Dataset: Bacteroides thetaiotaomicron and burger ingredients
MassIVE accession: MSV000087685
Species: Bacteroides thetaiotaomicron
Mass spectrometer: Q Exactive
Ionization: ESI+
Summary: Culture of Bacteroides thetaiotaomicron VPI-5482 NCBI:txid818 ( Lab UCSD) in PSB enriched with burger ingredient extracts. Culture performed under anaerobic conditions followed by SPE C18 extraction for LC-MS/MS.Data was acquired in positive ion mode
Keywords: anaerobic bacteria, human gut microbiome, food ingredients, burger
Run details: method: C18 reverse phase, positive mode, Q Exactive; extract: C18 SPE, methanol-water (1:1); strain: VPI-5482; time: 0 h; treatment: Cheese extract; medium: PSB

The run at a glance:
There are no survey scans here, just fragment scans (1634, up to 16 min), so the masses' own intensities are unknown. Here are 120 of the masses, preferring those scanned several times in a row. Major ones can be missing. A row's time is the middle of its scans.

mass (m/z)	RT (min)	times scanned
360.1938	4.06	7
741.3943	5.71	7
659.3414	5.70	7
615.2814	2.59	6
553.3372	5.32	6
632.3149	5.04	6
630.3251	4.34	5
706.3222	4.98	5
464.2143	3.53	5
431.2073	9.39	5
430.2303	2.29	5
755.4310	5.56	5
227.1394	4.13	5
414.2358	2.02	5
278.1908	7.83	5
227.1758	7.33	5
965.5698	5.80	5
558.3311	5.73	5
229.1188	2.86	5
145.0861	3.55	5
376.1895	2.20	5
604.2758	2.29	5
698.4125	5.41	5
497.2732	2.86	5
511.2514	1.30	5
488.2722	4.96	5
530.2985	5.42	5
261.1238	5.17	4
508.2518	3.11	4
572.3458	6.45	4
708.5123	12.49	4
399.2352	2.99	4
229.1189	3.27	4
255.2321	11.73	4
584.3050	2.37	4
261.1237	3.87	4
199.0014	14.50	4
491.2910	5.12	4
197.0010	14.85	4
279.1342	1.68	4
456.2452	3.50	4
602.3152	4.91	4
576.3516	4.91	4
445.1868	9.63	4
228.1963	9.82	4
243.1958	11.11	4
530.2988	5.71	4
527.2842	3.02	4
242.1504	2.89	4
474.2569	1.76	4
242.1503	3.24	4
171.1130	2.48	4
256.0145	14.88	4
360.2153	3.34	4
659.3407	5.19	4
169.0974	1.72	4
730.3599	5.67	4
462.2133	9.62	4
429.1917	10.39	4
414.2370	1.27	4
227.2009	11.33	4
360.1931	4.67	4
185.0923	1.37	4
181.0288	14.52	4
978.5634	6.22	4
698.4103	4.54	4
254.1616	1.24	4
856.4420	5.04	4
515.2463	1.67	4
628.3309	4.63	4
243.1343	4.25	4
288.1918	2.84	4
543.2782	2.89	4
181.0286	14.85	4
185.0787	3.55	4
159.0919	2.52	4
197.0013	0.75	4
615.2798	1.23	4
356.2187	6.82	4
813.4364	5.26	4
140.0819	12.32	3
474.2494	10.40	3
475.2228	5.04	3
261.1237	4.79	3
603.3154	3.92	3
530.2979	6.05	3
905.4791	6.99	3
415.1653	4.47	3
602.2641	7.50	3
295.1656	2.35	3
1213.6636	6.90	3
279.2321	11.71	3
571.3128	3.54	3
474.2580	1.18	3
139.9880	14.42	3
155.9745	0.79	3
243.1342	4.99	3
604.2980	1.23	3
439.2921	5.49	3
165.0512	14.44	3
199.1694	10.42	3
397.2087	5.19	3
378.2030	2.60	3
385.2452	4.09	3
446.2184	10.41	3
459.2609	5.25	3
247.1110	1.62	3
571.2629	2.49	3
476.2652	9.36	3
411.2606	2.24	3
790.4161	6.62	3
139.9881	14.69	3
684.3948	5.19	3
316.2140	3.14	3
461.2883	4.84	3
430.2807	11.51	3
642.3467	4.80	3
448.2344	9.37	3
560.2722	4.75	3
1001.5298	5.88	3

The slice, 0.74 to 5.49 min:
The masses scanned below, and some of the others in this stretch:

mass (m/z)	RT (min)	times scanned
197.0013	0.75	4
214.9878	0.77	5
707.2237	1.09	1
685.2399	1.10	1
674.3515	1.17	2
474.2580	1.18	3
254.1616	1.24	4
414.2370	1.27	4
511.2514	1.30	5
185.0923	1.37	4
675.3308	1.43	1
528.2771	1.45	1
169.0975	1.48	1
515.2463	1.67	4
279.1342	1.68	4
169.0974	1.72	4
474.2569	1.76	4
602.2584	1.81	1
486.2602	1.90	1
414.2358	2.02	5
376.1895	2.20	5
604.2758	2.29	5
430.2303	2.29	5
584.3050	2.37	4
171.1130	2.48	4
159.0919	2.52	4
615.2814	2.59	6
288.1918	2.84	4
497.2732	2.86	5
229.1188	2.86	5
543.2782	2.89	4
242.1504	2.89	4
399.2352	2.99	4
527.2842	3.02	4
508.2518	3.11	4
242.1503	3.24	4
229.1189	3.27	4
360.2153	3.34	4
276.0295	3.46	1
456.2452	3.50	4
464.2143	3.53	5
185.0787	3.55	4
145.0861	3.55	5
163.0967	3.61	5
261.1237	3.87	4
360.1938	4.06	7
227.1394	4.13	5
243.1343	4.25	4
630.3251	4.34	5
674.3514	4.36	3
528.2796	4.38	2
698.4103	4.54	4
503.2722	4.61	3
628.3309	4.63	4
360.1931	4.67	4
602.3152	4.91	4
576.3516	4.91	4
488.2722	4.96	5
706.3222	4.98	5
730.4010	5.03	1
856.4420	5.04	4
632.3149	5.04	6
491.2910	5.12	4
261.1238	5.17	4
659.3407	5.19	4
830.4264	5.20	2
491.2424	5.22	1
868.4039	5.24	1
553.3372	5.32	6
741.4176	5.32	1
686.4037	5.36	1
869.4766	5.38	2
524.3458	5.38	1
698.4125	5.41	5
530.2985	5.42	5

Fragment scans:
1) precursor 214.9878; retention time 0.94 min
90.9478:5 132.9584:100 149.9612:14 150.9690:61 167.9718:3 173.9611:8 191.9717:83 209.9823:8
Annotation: Reads as inorganic or metal-containing ion. Estimated probability 0.80.

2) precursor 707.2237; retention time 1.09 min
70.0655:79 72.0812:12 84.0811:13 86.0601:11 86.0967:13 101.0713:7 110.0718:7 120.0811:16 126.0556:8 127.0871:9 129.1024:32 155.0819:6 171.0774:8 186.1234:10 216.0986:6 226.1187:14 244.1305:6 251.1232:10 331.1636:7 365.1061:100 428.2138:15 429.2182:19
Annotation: By mass alone: 155.0819 C7H11N2O2+, 129.1024 C6H13N2O+, 127.0871 C6H11N2O+, 126.0556 C6H8NO2+, 120.0811 C8H10N+, 101.0713 C4H9N2O+, 86.0967 C5H12N+, 86.0601 C4H8NO+, 84.0811 C5H10N+, 72.0812 C4H10N+, 70.0655 C4H8N+. Often a marker: 120.0811 (phenylalanine immonium), 70.0655 (proline immonium); isomers are possible. No formula scored well. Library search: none.

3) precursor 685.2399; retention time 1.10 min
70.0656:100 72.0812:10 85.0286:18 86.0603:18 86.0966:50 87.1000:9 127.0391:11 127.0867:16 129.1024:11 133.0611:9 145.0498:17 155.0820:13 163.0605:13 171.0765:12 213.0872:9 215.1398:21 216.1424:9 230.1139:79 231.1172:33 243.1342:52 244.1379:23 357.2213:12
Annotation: By mass alone: 171.0765 C7H11N2O3+, 163.0605 C6H11O5+, 155.0820 C7H11N2O2+, 129.1024 C6H13N2O+, 127.0867 C6H11N2O+, 127.0391 C6H7O3+, 86.0966 C5H12N+, 86.0603 C4H8NO+, 85.0286 C4H5O2+, 72.0812 C4H10N+, 70.0656 C4H8N+. Often a marker: 86.0966 (leucine or isoleucine immonium), 70.0656 (proline immonium); isomers are possible. No formula scored well. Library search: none.

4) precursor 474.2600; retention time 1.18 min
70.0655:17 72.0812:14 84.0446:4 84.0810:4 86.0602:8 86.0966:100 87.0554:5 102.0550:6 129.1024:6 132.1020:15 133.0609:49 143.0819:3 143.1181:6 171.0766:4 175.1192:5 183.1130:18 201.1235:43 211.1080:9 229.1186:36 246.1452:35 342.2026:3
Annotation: Best ion formula, uncertain: C25H36N3O6+. Another ion of the same compound would help confirm this. Estimated probability 0.72.
Peak assignments:
- 70.0655 C4H8N+
- 72.0812 C4H10N+
- 86.0602 C4H8NO+
- 86.0966 C5H12N+
- 87.0554 C3H7N2O+
- 102.0550 C4H8NO2+
- 129.1024 C6H13N2O+
- 132.1020 C6H14NO2+
- 133.0609 C4H9N2O3+
- 143.1181 C7H15N2O+
- 183.1130 C9H15N2O2+
- 201.1235 C9H17N2O3+
- 211.1080 C10H15N2O3+
- 229.1186 C10H17N2O4+
- 246.1452 C10H20N3O4+

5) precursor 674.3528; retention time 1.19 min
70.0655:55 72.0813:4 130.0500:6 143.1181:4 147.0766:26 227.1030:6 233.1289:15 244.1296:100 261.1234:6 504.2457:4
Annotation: Tentatively CC(N)C(=O)NC(C(=O)N1CCCC1C(=O)NC(Cc1ccc(O)cc1)C(=O)N1CCCC1C(=O)NC(CCC(N)=O)C(=O)O)C(C)C or a related isomer (C32H47N7O9, [M+H]+). Estimated probability 0.52.
Chance of each structure for C32H47N7O9 [M+H]+:
- CC(N)C(=O)NC(C(=O)N1CCCC1C(=O)NC(Cc1ccc(O)cc1)C(=O)N1CCCC1C(=O)NC(CCC(N)=O)C(=O)O)C(C)C 34%
- something else 66%
Peak assignments:
- 70.0655 C4H8N+
- 130.0500 C5H8NO3+
- 143.1181 C7H15N2O+
- 147.0766 C5H11N2O3+
- 227.1030 C10H15N2O4+
- 233.1289 C13H17N2O2+
- 244.1296 C10H18N3O4+
- 261.1234 C14H17N2O3+
- 504.2457 C24H34N5O7+ (loss of C8H14N2O2)

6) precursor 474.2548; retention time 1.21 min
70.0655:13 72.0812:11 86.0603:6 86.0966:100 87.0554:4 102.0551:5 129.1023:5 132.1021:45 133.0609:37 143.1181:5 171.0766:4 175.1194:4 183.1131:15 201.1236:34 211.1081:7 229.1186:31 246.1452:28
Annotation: Best ion formula, uncertain: C20H36N5O8+. This scan alone may not settle the call. Estimated probability 0.87.
Peak assignments:
- 70.0655 C4H8N+
- 72.0812 C4H10N+
- 86.0603 C4H8NO+
- 86.0966 C5H12N+
- 102.0551 C4H8NO2+
- 129.1023 C6H13N2O+
- 132.1021 C6H14NO2+
- 133.0609 C4H9N2O3+
- 143.1181 C7H15N2O+
- 175.1194 C6H15N4O2+
- 183.1131 C9H15N2O2+
- 201.1236 C9H17N2O3+
- 211.1081 C10H15N2O3+
- 229.1186 C10H17N2O4+
- 246.1452 C10H20N3O4+

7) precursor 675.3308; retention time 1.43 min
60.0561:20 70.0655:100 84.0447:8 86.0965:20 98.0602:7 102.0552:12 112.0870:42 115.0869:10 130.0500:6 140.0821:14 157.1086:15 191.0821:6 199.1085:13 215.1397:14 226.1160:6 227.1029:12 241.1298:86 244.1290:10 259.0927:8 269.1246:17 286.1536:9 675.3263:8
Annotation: Tentatively CC(C)CC(NC(=O)C(CCC(=O)O)NC(=O)C(N)CCCN=C(N)N)C(=O)NC(CCC(=O)O)C(=O)NC(CCC(=O)O)C(=O)O or a related isomer (C27H46N8O12, [M+H]+). Estimated probability 0.50.
Peak assignments:
- 70.0655 C4H8N+
- 84.0447 C4H6NO+
- 86.0965 C5H12N+
- 98.0602 C5H8NO+
- 102.0552 C4H8NO2+
- 112.0870 C5H10N3+
- 115.0869 C5H11N2O+
- 130.0500 C5H8NO3+
- 140.0821 C6H10N3O+
- 157.1086 C6H13N4O+
- 191.0821 C10H11N2O2+
- 199.1085 C9H15N2O3+
- 215.1397 C10H19N2O3+
- 227.1029 C10H15N2O4+
- 241.1298 C10H17N4O3+
- 244.1290 C10H18N3O4+
- 259.0927 C10H15N2O6+
- 675.3263 C27H47N8O12+ (precursor)

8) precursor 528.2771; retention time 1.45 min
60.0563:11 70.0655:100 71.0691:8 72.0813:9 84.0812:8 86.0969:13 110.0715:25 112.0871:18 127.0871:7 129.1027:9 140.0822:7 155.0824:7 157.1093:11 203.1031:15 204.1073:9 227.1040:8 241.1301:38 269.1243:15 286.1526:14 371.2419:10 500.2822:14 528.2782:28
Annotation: Neutral losses: CO to 500.2822. By mass alone: 140.0822 C6H10N3O+, 129.1027 C6H13N2O+, 127.0871 C6H11N2O+, 112.0871 C5H10N3+, 110.0715 C5H8N3+, 86.0969 C5H12N+, 84.0812 C5H10N+, 72.0813 C4H10N+, 70.0655 C4H8N+. Often a marker: 110.0715 (histidine immonium), 70.0655 (proline immonium); isomers are possible. No formula scored well. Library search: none.

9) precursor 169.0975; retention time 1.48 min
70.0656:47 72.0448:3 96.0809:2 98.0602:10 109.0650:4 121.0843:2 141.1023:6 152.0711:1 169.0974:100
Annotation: [M+H]+ of C8H12N2O2, probably Cyclo(-Ala-Pro), CC1N=C(O)C2CCCN2C1=O. Estimated probability 0.71. Likely class: Carboxylic acids and derivatives.
Chance of each structure for C8H12N2O2 [M+H]+:
- Cyclo(-Ala-Pro), CC1N=C(O)C2CCCN2C1=O 71%
- something else 29%
Peak assignments:
- 70.0656 C4H8N+ pyrrolinium (proline/pyrrolidine immonium)
- 72.0448 C3H6NO+ (loss of C5H7NO)
- 98.0602 C5H8NO+ (loss of C3H5NO)
- 109.0650 C7H9O+ (loss of CH4N2O)
- 141.1023 C7H13N2O+ (loss of CO)
- 169.0974 C8H13N2O2+ (precursor)

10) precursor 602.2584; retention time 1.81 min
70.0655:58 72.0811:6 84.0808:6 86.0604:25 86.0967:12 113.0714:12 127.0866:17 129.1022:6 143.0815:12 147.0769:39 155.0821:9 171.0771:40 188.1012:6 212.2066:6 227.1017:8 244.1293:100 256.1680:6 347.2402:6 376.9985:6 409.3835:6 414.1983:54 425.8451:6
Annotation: Ion C24H40N7O9S+, likely [M+H]+ of C24H39N7O9S; structure open. Estimated probability 0.77.
Peak assignments:
- 70.0655 C4H8N+
- 72.0811 C4H10N+
- 84.0808 C5H10N+
- 86.0604 C4H8NO+
- 86.0967 C5H12N+
- 113.0714 C5H9N2O+
- 127.0866 C6H11N2O+
- 129.1022 C6H13N2O+
- 143.0815 C6H11N2O2+
- 147.0769 C5H11N2O3+
- 155.0821 C7H11N2O2+
- 171.0771 C7H11N2O3+
- 244.1293 C10H18N3O4+

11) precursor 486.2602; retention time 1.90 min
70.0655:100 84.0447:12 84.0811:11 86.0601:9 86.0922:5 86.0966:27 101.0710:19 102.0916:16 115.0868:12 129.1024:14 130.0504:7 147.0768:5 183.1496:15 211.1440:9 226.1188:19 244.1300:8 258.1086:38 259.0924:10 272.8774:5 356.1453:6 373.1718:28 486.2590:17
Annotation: By mass alone: 147.0768 C5H11N2O3+, 130.0504 C5H8NO3+, 129.1024 C6H13N2O+, 115.0868 C5H11N2O+, 102.0916 C5H12NO+, 101.0710 C4H9N2O+, 86.0966 C5H12N+, 86.0601 C4H8NO+, 84.0811 C5H10N+, 84.0447 C4H6NO+, 70.0655 C4H8N+. Often a marker: 86.0966 (leucine or isoleucine immonium), 70.0655 (proline immonium); isomers are possible. Tentative formulas, best first: C26H36N3O6+ 0.32. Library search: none.

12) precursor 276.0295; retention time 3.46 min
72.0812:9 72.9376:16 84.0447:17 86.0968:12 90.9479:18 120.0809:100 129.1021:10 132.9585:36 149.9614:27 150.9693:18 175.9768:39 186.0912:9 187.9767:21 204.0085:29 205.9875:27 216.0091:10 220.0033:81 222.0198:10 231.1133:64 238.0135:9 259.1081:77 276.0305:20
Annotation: Reads as iron adduct ion (FeC9H16O6+). Estimated probability 0.86.

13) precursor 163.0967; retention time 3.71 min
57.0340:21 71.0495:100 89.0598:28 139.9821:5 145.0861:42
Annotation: [M+H]+ of C7H14O4, probably 1-butyrylglycerol, CCCC(=O)OCC(O)CO. Estimated probability 0.77.
Chance of each structure for C7H14O4 [M+H]+:
- 1-butyrylglycerol, CCCC(=O)OCC(O)CO 77%
- something else 23%
Peak assignments:
- 57.0340 C3H5O+ (loss of C4H10O3)
- 71.0495 C4H7O+ (*C(=O)CCC)
- 89.0598 C4H9O2+ (*OC(=O)CCC)
- 145.0861 C7H13O3+ (loss of H2O)

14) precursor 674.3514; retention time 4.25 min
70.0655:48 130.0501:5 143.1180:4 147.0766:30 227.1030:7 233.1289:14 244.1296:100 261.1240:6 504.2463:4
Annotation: Tentatively CC(N)C(=O)NC(C(=O)N1CCCC1C(=O)NC(Cc1ccc(O)cc1)C(=O)N1CCCC1C(=O)NC(CCC(N)=O)C(=O)O)C(C)C or a related isomer (C32H47N7O9, [M+H]+). Estimated probability 0.52.
Chance of each structure for C32H47N7O9 [M+H]+:
- CC(N)C(=O)NC(C(=O)N1CCCC1C(=O)NC(Cc1ccc(O)cc1)C(=O)N1CCCC1C(=O)NC(CCC(N)=O)C(=O)O)C(C)C 38%
- something else 62%
Peak assignments:
- 70.0655 C4H8N+
- 130.0501 C5H8NO3+
- 143.1180 C7H15N2O+
- 147.0766 C5H11N2O3+
- 227.1030 C10H15N2O4+
- 233.1289 C13H17N2O2+
- 244.1296 C10H18N3O4+
- 261.1240 C14H17N2O3+
- 504.2463 C24H34N5O7+ (loss of C8H14N2O2)

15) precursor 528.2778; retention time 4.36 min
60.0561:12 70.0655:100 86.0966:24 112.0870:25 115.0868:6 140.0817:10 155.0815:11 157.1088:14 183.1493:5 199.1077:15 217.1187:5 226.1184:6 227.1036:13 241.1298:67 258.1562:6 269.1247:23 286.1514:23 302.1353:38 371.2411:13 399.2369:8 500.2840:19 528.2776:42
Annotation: Neutral losses: CO to 500.2840. By mass alone: 157.1088 C6H13N4O+, 140.0817 C6H10N3O+, 115.0868 C5H11N2O+, 112.0870 C5H10N3+, 86.0966 C5H12N+, 70.0655 C4H8N+. Often a marker: 86.0966 (leucine or isoleucine immonium), 70.0655 (proline immonium); isomers are possible. No formula scored well. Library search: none.

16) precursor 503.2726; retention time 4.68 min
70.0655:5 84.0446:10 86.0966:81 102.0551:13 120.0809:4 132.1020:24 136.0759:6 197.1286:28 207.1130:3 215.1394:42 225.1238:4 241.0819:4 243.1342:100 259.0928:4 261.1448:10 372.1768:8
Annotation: Tentatively CC(C)CC(N)C(=O)NC(CCC(=O)O)C(=O)NC(CCC(=O)O)C(=O)NC(CC(C)C)C(=O)O or a related isomer (C22H38N4O9, [M+H]+). Estimated probability 0.52.
Chance of each structure for C22H38N4O9 [M+H]+:
- CC(C)CC(N)C(=O)NC(CCC(=O)O)C(=O)NC(CCC(=O)O)C(=O)NC(CC(C)C)C(=O)O 34%
- something else 66%
Peak assignments:
- 70.0655 C4H8N+
- 84.0446 C4H6NO+
- 86.0966 C5H12N+
- 102.0551 C4H8NO2+
- 132.1020 C6H14NO2+
- 136.0759 C8H10NO+
- 197.1286 C10H17N2O2+
- 215.1394 C10H19N2O3+
- 225.1238 C11H17N2O3+
- 241.0819 C10H13N2O5+
- 243.1342 C11H19N2O4+
- 259.0928 C10H15N2O6+
- 261.1448 C11H21N2O5+
- 372.1768 C16H26N3O7+ (loss of C6H13NO2)

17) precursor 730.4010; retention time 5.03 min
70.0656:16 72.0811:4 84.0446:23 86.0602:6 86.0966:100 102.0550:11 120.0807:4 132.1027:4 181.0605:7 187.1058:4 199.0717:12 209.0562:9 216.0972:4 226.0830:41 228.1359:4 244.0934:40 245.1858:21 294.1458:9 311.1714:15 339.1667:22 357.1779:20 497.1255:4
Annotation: By mass alone: 102.0550 C4H8NO2+, 86.0966 C5H12N+, 86.0602 C4H8NO+, 84.0446 C4H6NO+, 70.0656 C4H8N+. Often a marker: 86.0966 (leucine or isoleucine immonium), 84.0446 (glutamate or glutamine fragment), 70.0656 (proline immonium); isomers are possible. No formula scored well. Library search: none.

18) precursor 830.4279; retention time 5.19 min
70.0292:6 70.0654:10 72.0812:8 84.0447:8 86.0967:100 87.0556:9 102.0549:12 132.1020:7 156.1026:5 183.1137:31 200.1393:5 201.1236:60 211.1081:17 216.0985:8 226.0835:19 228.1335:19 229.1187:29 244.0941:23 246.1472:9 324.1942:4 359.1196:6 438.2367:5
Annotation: Ion C35H60N9O14+, likely [M+H]+ of C35H59N9O14; structure open. Estimated probability 0.82.
Peak assignments:
- 70.0292 C3H4NO+
- 70.0654 C4H8N+
- 72.0812 C4H10N+
- 84.0447 C4H6NO+
- 86.0967 C5H12N+
- 87.0556 C3H7N2O+
- 102.0549 C4H8NO2+
- 132.1020 C6H14NO2+
- 156.1026 C8H14NO2+
- 183.1137 C9H15N2O2+
- 200.1393 C9H18N3O2+
- 201.1236 C9H17N2O3+
- 211.1081 C10H15N2O3+
- 216.0985 C8H14N3O4+
- 228.1335 C8H16N6O2+•
- 229.1187 C10H17N2O4+
- 246.1472 C11H16N7+
- 324.1942 C17H22N7+

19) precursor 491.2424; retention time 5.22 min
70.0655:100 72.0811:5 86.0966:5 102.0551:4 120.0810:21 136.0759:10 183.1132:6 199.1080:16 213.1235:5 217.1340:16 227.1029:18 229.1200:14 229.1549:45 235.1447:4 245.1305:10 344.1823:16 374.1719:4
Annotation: By mass alone: 136.0759 C8H10NO+, 120.0810 C8H10N+, 70.0655 C4H8N+. Often a marker: 120.0810 (phenylalanine immonium), 70.0655 (proline immonium); isomers are possible. No formula scored well. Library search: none.

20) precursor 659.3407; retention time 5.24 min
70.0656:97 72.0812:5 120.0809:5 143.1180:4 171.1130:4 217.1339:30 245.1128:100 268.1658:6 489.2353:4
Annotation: Likely CC(NC(=O)C(N)C(C)C)C(=O)N1CCCC1C(=O)NC(Cc1ccccc1)C(=O)N1CCCC1C(=O)NC(CCC(=O)O)C(=O)O or a close isomer (C32H46N6O9, [M+H]+). Estimated probability 0.74.
Peak assignments:
- 70.0656 C4H8N+
- 72.0812 C4H10N+
- 120.0809 C8H10N+
- 171.1130 C8H15N2O2+
- 217.1339 C13H17N2O+
- 245.1128 C10H17N2O5+
- 268.1658 C13H22N3O3+

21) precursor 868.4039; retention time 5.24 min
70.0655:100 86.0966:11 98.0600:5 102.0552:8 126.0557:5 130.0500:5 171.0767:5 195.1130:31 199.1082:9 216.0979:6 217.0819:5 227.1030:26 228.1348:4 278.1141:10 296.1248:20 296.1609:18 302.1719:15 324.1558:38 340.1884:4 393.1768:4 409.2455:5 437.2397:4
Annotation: Ion C37H58N9O15+, likely [M+H]+ of C37H57N9O15; structure open. Estimated probability 0.87.
Peak assignments:
- 70.0655 C4H8N+
- 86.0966 C5H12N+
- 98.0600 C5H8NO+
- 102.0552 C4H8NO2+
- 126.0557 C6H8NO2+
- 130.0500 C5H8NO3+
- 171.0767 C7H11N2O3+
- 195.1130 C10H15N2O2+
- 199.1082 C9H15N2O3+
- 216.0979 C8H14N3O4+
- 217.0819 C8H13N2O5+
- 227.1030 C10H15N2O4+
- 228.1348 C10H18N3O3+

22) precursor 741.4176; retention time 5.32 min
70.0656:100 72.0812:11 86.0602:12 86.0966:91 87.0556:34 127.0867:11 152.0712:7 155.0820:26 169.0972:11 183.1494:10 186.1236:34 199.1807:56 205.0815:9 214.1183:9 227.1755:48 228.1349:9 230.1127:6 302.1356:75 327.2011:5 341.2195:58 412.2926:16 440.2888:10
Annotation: By mass alone: 155.0820 C7H11N2O2+, 152.0712 C8H10NO2+, 127.0867 C6H11N2O+, 87.0556 C3H7N2O+, 86.0966 C5H12N+, 86.0602 C4H8NO+, 72.0812 C4H10N+, 70.0656 C4H8N+. Often a marker: 86.0966 (leucine or isoleucine immonium), 70.0656 (proline immonium); isomers are possible. No formula scored well. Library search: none.

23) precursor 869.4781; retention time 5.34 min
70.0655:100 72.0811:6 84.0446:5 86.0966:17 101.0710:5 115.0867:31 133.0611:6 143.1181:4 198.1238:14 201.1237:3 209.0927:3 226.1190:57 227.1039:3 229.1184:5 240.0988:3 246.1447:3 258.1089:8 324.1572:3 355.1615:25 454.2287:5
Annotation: By mass alone: 115.0867 C5H11N2O+, 86.0966 C5H12N+, 72.0811 C4H10N+, 70.0655 C4H8N+. Often a marker: 86.0966 (leucine or isoleucine immonium), 70.0655 (proline immonium); isomers are possible. No formula scored well. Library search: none.

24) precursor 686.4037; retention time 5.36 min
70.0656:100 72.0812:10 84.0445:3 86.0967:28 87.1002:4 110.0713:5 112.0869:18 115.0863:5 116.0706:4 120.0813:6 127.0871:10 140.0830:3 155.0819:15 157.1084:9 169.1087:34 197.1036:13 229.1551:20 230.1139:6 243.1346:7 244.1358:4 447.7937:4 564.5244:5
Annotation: Ion C33H52N9O7+, likely [M+H]+ of C33H51N9O7; structure open. Estimated probability 0.75.
Chance of each structure for C33H51N9O7 [M+H]+:
- CCC(C)C(NC(=O)C1CCCN1C(=O)C(Cc1ccccc1)NC(=O)C1CCCN1C(=O)CNC(=O)C(N)CCCNC(=N)N)C(=O)O 47%
- CC(C)CC(NC(=O)C1CCCN1C(=O)C(Cc1ccccc1)NC(=O)C1CCCN1C(=O)CNC(=O)C(N)CCCNC(=N)N)C(=O)O (in silico) 3%
- something else 50%
Peak assignments:
- 70.0656 C4H8N+
- 72.0812 C4H10N+
- 86.0967 C5H12N+
- 110.0713 C5H8N3+
- 112.0869 C5H10N3+
- 115.0863 C5H11N2O+
- 120.0813 C8H10N+
- 127.0871 C6H11N2O+
- 155.0819 C7H11N2O2+
- 157.1084 C6H13N4O+
- 169.1087 C7H13N4O+
- 197.1036 C8H13N4O2+
- 229.1551 C11H21N2O3+
- 230.1139 C9H16N3O4+

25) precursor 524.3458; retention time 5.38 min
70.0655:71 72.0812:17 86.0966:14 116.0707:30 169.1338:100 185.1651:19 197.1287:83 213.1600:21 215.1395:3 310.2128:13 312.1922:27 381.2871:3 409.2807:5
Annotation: Tentatively CC(C)CC(NC(=O)C(N)C(C)C)C(=O)N1CCCC1C(=O)NC(C(=O)N1CCCC1C(=O)O)C(C)C or a related isomer (C26H45N5O6, [M+H]+). Estimated probability 0.61.
Peak assignments:
- 70.0655 C4H8N+
- 72.0812 C4H10N+
- 86.0966 C5H12N+
- 116.0707 C5H10NO2+
- 169.1338 C9H17N2O+
- 185.1651 C10H21N2O+
- 197.1287 C10H17N2O2+
- 213.1600 C11H21N2O2+
- 310.2128 C16H28N3O3+
- 312.1922 C15H26N3O4+
- 409.2807 C21H37N4O4+ (loss of C5H9NO2)

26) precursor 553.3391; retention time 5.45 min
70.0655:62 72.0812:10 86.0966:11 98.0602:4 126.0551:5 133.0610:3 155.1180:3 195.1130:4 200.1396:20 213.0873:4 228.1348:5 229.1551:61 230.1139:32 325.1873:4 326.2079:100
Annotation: By mass alone: 126.0551 C6H8NO2+, 86.0966 C5H12N+, 72.0812 C4H10N+, 70.0655 C4H8N+. Often a marker: 70.0655 (proline immonium); isomers are possible. Tentative formulas, best first: C31H45N4O5+ 0.12. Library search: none.

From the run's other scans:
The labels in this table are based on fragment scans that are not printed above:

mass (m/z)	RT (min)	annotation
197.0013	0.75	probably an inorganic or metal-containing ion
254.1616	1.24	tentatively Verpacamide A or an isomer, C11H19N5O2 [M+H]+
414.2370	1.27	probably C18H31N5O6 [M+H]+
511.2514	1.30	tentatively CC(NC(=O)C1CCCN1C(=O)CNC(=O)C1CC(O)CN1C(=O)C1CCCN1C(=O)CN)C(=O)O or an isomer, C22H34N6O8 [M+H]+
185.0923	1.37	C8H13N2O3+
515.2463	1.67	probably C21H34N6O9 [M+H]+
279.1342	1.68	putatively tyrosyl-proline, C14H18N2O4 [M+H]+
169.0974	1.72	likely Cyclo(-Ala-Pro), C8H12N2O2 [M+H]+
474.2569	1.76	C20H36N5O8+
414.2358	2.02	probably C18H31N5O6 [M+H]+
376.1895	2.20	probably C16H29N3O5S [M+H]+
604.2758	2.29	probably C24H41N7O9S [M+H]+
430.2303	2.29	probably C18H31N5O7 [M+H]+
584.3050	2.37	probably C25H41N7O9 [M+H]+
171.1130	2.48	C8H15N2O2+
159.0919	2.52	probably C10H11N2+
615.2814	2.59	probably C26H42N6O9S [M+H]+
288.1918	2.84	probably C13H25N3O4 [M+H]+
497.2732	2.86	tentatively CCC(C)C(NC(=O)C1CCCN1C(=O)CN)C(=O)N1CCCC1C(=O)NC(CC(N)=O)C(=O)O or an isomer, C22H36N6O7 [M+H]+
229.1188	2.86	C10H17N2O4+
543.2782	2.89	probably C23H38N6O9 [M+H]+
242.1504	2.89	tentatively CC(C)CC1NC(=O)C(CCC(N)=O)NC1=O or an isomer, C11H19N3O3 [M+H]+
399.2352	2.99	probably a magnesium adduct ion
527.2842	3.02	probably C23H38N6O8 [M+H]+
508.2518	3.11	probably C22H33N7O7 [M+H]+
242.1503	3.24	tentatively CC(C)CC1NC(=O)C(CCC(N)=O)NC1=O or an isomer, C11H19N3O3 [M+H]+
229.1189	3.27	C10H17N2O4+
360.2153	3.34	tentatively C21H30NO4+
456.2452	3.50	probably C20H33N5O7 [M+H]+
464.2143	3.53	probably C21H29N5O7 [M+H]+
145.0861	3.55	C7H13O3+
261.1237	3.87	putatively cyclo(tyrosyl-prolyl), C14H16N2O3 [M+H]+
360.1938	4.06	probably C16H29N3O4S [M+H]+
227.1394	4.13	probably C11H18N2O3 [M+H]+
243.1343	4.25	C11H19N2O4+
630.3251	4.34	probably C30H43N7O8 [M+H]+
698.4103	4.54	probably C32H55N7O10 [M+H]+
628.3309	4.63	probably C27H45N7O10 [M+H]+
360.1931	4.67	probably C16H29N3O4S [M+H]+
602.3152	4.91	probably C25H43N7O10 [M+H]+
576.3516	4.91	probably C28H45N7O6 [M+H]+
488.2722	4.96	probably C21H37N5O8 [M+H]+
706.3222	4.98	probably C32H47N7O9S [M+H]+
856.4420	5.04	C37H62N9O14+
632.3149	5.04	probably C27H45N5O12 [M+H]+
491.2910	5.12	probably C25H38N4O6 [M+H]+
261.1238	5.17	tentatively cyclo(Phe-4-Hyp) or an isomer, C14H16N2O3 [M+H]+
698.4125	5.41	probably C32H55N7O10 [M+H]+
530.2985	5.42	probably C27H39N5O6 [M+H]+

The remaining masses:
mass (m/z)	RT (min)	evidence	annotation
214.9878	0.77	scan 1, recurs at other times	probably an inorganic or metal-containing ion (perhaps background, or a peak's tail)
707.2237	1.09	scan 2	unknown
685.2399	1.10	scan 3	unknown
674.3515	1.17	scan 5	tentatively CC(N)C(=O)NC(C(=O)N1CCCC1C(=O)NC(Cc1ccc(O)cc1)C(=O)N1CCCC1C(=O)NC(CCC(N)=O)C(=O)O)C(C)C or an isomer, C32H47N7O9 [M+H]+
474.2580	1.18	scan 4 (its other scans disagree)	tentatively C25H36N3O6+
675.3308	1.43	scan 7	tentatively CC(C)CC(NC(=O)C(CCC(=O)O)NC(=O)C(N)CCCN=C(N)N)C(=O)NC(CCC(=O)O)C(=O)NC(CCC(=O)O)C(=O)O or an isomer, C27H46N8O12 [M+H]+
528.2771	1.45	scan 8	unknown
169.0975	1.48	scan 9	likely Cyclo(-Ala-Pro), C8H12N2O2 [M+H]+
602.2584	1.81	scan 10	probably C24H39N7O9S [M+H]+
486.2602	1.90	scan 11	unknown
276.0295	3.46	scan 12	probably an iron adduct ion
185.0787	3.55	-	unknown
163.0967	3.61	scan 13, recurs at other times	likely 1-butyrylglycerol, C7H14O4 [M+H]+ (perhaps background, or a peak's tail)
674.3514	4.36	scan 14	tentatively CC(N)C(=O)NC(C(=O)N1CCCC1C(=O)NC(Cc1ccc(O)cc1)C(=O)N1CCCC1C(=O)NC(CCC(N)=O)C(=O)O)C(C)C or an isomer, C32H47N7O9 [M+H]+
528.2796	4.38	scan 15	unknown
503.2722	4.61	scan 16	tentatively CC(C)CC(N)C(=O)NC(CCC(=O)O)C(=O)NC(CCC(=O)O)C(=O)NC(CC(C)C)C(=O)O or an isomer, C22H38N4O9 [M+H]+
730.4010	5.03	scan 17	unknown
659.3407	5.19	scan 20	likely CC(NC(=O)C(N)C(C)C)C(=O)N1CCCC1C(=O)NC(Cc1ccccc1)C(=O)N1CCCC1C(=O)NC(CCC(=O)O)C(=O)O or an isomer, C32H46N6O9 [M+H]+
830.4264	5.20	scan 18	probably C35H59N9O14 [M+H]+
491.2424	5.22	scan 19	unknown
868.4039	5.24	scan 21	probably C37H57N9O15 [M+H]+
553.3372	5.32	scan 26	unknown
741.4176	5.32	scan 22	unknown
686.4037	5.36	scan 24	probably C33H51N9O7 [M+H]+
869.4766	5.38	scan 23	unknown
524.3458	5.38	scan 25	tentatively CC(C)CC(NC(=O)C(N)C(C)C)C(=O)N1CCCC1C(=O)NC(C(=O)N1CCCC1C(=O)O)C(C)C or an isomer, C26H45N5O6 [M+H]+